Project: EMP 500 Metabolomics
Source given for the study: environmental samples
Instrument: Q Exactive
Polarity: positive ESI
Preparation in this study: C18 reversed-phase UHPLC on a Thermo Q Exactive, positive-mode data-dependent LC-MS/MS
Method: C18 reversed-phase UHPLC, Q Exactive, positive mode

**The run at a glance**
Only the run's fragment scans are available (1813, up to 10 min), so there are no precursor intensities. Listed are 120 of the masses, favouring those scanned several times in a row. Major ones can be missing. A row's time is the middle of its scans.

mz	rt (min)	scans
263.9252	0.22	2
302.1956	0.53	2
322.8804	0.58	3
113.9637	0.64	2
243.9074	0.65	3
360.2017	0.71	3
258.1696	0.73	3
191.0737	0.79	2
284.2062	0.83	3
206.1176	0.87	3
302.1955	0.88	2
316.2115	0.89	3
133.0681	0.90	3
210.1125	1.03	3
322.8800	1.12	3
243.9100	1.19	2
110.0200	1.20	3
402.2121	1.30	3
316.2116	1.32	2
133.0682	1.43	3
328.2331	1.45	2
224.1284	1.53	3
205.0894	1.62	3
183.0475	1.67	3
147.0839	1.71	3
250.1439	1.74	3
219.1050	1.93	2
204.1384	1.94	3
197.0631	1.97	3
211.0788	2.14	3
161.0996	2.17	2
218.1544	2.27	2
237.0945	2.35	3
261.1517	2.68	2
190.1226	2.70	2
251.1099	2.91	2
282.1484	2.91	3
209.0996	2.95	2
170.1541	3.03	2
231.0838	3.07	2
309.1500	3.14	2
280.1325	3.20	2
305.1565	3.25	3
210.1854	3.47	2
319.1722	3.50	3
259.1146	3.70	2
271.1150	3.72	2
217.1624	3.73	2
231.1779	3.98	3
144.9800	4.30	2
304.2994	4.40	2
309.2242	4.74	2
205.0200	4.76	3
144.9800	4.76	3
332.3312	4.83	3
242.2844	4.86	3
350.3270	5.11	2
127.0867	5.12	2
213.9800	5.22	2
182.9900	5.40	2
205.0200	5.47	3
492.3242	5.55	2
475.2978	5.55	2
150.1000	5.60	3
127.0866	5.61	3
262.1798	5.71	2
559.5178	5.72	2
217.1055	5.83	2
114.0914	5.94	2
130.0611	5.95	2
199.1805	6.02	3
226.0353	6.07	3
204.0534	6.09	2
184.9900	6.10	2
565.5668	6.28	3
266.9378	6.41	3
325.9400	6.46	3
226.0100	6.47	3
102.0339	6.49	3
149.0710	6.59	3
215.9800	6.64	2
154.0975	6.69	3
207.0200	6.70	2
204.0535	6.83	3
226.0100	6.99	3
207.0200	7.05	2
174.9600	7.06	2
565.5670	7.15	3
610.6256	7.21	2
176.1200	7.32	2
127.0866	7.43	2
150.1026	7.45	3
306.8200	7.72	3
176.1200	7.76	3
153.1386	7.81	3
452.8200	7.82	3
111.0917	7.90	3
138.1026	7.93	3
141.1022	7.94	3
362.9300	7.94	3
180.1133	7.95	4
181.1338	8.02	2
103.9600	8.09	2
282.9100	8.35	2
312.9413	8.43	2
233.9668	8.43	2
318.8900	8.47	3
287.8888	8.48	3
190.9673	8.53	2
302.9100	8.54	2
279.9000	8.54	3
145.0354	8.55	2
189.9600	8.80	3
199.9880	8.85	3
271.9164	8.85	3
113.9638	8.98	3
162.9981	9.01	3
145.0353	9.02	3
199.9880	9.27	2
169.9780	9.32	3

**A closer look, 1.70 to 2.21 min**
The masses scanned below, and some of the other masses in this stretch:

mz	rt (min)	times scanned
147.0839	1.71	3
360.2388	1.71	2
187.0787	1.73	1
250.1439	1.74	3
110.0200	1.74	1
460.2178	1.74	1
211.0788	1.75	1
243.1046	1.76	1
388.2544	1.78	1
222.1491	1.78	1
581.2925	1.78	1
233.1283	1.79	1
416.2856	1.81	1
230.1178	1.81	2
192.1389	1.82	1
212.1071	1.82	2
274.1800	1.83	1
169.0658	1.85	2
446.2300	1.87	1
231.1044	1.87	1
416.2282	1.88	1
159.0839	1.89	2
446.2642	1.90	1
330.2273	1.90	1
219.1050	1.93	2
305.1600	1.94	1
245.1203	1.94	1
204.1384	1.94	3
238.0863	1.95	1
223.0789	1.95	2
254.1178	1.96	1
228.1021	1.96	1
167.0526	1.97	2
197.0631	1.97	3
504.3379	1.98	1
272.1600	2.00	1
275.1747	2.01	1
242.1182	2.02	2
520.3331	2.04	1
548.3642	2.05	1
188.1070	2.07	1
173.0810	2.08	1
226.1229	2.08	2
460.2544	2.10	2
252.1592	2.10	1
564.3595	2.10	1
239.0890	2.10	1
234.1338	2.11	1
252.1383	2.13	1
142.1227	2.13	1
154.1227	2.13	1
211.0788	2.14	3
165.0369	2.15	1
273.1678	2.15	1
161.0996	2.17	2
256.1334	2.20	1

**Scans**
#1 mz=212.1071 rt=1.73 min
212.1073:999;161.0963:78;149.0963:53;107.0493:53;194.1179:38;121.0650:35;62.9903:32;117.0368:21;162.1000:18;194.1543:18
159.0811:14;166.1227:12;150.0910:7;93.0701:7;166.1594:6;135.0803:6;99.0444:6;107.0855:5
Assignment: Tentative composition C14H14NO+.

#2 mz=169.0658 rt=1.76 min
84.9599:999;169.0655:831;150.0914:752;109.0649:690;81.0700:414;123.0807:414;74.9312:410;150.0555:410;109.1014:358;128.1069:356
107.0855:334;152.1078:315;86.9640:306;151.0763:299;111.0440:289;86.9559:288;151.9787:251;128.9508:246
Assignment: Tentative composition C7H14NaOS+. Another ion of the same compound would help confirm this. Some main peaks are unassigned, so the spectrum may be mixed.

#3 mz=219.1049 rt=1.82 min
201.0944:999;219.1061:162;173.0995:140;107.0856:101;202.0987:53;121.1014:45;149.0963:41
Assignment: Ion C10H19O3S+, likely [M+H]+ of C10H18O3S; structure open.

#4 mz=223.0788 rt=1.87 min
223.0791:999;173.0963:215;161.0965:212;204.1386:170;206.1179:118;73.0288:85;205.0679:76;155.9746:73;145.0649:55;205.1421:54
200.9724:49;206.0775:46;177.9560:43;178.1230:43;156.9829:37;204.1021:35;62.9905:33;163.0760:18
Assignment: Tentative composition C12H15O2S+.

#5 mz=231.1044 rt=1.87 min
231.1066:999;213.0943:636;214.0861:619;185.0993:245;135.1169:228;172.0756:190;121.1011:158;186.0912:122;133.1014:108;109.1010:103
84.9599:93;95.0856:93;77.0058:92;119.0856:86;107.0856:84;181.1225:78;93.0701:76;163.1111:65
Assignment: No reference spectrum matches. No confident formula. Precursor loses H2O to 213.0943, CH2O2 to 185.0993. Fragments with one fitting formula: 135.1169 C10H15+, 121.1011 C9H13+, 109.1010 C8H13+, 107.0856 C8H11+, 95.0856 C7H11+.

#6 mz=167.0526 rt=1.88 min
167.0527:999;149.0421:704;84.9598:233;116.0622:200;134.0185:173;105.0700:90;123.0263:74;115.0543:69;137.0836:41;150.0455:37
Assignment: Ion formula C9H11OS+; adduct and structure open.

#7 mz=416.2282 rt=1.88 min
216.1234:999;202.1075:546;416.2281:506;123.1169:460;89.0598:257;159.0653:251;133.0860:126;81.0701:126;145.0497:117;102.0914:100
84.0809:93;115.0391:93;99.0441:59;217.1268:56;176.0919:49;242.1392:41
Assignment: Ion C20H34NO8+, likely [M+H]+ of C20H33NO8; structure open.

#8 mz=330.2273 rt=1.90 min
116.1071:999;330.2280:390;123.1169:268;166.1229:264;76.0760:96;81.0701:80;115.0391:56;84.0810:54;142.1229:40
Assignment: Ion C17H32NO5+, likely [M+H]+ of C17H31NO5; structure open.
Candidates for C17H31NO5 [M+H]+, with the chance of each: COCCN1C(C)(C)CC(OC(=O)CCCC(=O)O)CC1(C)C (in silico) 9%; COCCN1C(C)(C)CC(OC(=O)CCC(=O)OC)CC1(C)C (in silico) 6%; something else 85%

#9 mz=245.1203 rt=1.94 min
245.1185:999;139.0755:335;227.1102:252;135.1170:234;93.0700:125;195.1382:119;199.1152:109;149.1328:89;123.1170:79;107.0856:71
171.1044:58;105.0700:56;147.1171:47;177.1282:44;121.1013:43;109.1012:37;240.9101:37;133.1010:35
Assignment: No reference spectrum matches. Tentative formulas, best first: C12H21O3S+, score 0.86. Precursor loses H2O to 227.1102, CH2O2 to 199.1152. Fragments with one fitting formula: 149.1328 C11H17+, 135.1170 C10H15+, 123.1170 C9H15+, 107.0856 C8H11+, 93.0700 C7H9+.

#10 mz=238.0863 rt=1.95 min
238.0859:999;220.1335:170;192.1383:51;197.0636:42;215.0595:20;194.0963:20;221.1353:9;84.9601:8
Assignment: Tentative composition C15H12NO2+. Another ion of the same compound would help confirm this.

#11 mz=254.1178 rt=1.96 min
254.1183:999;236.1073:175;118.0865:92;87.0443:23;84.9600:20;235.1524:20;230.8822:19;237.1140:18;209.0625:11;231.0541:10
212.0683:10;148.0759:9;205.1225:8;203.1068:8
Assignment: Ion formula C16H16NO2+; adduct and structure open.

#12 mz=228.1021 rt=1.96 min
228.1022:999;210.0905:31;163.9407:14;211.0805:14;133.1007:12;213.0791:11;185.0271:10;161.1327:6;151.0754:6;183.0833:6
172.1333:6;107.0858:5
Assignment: Ion formula C14H14NO2+; adduct and structure open.

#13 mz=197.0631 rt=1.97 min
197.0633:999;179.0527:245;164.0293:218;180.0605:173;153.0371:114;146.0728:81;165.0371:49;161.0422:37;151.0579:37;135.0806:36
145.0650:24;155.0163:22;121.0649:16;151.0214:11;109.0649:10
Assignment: Ion formula C10H13O2S+; adduct and structure open.

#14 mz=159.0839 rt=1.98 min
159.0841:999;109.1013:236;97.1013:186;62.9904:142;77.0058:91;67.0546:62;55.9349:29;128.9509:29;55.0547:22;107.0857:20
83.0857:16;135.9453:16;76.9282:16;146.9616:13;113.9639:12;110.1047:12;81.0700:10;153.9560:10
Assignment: Ion C8H15OS+, likely [M+H]+ of C8H14OS; structure open.
Candidates for C8H14OS [M+H]+, with the chance of each: 1-oxido-4-propan-2-ylidenethian-1-ium, CC(C)=C1CC[S+]([O-])CC1 5%; O=S=CCC1CCCCC1 (in silico) 5%; something else 90%

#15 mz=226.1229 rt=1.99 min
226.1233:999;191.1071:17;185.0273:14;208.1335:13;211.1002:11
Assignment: Tentative composition C15H16NO+. A better scan would help confirm this.

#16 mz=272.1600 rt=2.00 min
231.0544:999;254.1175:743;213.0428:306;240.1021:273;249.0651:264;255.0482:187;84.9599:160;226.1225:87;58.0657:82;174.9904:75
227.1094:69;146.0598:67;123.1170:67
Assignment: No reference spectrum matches. No confident formula. Fragments with one fitting formula: 58.0657 C3H8N+.

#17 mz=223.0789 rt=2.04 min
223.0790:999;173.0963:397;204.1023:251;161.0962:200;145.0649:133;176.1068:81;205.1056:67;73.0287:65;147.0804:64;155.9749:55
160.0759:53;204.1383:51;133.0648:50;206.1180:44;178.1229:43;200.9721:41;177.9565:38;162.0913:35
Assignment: Tentative composition C12H15O2S+. A better scan would help confirm this.

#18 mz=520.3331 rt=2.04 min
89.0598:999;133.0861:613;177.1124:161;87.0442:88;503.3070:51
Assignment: [M+NH4]+, C22H46O12, C(CO)OCCOCCOCCOCCOCCOCCOCCOCCOCCOCCO, undecaethylene glycol [level 2]

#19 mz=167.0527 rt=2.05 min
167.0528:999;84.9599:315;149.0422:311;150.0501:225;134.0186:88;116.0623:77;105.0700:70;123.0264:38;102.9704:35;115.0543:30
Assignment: Ion C9H11OS+, likely [M+H]+ of C9H10OS; structure open. A better scan would help confirm this.

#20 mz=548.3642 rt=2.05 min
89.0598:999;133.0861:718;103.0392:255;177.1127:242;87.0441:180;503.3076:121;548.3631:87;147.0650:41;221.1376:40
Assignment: Ion C24H54NO12+, likely [M+NH4]+ of C24H50O12; structure open. Likely class: Organooxygen compounds.

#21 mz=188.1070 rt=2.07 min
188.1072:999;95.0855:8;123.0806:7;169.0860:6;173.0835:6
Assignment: Ion formula C12H14NO+; adduct and structure open.

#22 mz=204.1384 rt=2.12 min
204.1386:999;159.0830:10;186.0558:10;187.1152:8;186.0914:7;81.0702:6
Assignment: Tentative composition C13H18NO+.

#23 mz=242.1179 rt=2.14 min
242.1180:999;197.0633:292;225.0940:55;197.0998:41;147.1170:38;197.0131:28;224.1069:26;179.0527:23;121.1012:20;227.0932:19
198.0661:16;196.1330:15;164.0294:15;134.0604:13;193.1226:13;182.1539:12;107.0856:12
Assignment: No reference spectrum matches. No confident formula. Fragments with one fitting formula: 147.1170 C11H15+, 121.1012 C9H13+.

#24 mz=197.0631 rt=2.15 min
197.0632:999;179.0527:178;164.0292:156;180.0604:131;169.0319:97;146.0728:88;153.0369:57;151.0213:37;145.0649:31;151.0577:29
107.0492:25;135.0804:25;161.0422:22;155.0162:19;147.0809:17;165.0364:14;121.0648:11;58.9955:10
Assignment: Ion formula C10H13O2S+; adduct and structure open.

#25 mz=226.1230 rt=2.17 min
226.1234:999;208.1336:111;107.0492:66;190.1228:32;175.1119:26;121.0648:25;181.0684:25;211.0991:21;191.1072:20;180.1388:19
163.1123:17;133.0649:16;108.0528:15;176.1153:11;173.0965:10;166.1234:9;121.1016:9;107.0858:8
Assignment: Tentative composition C15H16NO+. A better scan would help confirm this.

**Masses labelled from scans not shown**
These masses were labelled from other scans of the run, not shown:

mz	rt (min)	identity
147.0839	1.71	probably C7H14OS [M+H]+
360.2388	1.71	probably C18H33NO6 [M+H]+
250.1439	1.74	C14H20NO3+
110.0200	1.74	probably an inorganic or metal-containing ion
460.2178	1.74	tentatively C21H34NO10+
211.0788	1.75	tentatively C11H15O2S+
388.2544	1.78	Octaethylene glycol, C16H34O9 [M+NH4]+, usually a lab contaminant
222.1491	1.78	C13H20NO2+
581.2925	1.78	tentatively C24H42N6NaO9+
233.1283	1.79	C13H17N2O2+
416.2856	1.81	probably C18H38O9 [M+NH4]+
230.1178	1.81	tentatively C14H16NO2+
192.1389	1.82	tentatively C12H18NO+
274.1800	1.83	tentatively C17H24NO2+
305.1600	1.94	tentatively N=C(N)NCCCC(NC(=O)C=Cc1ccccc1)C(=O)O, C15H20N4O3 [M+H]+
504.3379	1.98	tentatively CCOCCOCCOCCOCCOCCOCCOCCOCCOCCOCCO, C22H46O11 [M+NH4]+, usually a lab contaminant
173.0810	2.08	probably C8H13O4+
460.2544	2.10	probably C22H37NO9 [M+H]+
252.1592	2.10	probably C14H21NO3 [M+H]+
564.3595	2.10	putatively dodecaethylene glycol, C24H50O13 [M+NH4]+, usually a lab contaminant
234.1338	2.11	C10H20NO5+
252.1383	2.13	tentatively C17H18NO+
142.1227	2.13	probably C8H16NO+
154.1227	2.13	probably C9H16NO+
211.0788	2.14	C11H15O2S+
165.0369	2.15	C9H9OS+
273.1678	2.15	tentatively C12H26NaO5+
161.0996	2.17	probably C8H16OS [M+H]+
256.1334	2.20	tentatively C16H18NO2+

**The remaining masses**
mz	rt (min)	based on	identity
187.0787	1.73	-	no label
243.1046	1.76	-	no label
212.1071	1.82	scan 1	tentatively C14H14NO+
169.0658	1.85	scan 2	tentatively C7H14NaOS+ (the spectrum may be mixed)
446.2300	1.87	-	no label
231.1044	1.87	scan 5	no label
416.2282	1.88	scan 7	probably C20H33NO8 [M+H]+
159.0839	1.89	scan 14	probably C8H14OS [M+H]+
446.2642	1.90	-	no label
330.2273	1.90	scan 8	probably C17H31NO5 [M+H]+
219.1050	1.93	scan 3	probably C10H18O3S [M+H]+
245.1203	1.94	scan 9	no label
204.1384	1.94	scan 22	tentatively C13H18NO+
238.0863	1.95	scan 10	tentatively C15H12NO2+
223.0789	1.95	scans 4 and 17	tentatively C12H15O2S+
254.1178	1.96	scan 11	C16H16NO2+
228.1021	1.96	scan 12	probably C14H14NO2+
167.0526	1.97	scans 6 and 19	probably C9H10OS [M+H]+
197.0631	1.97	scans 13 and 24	C10H13O2S+
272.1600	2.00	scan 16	no label
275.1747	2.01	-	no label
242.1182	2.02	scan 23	no label
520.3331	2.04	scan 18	putatively undecaethylene glycol, C22H46O12 [M+NH4]+, usually a lab contaminant
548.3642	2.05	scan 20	probably C24H50O12 [M+NH4]+
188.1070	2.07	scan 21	C12H14NO+
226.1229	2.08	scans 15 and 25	tentatively C15H16NO+
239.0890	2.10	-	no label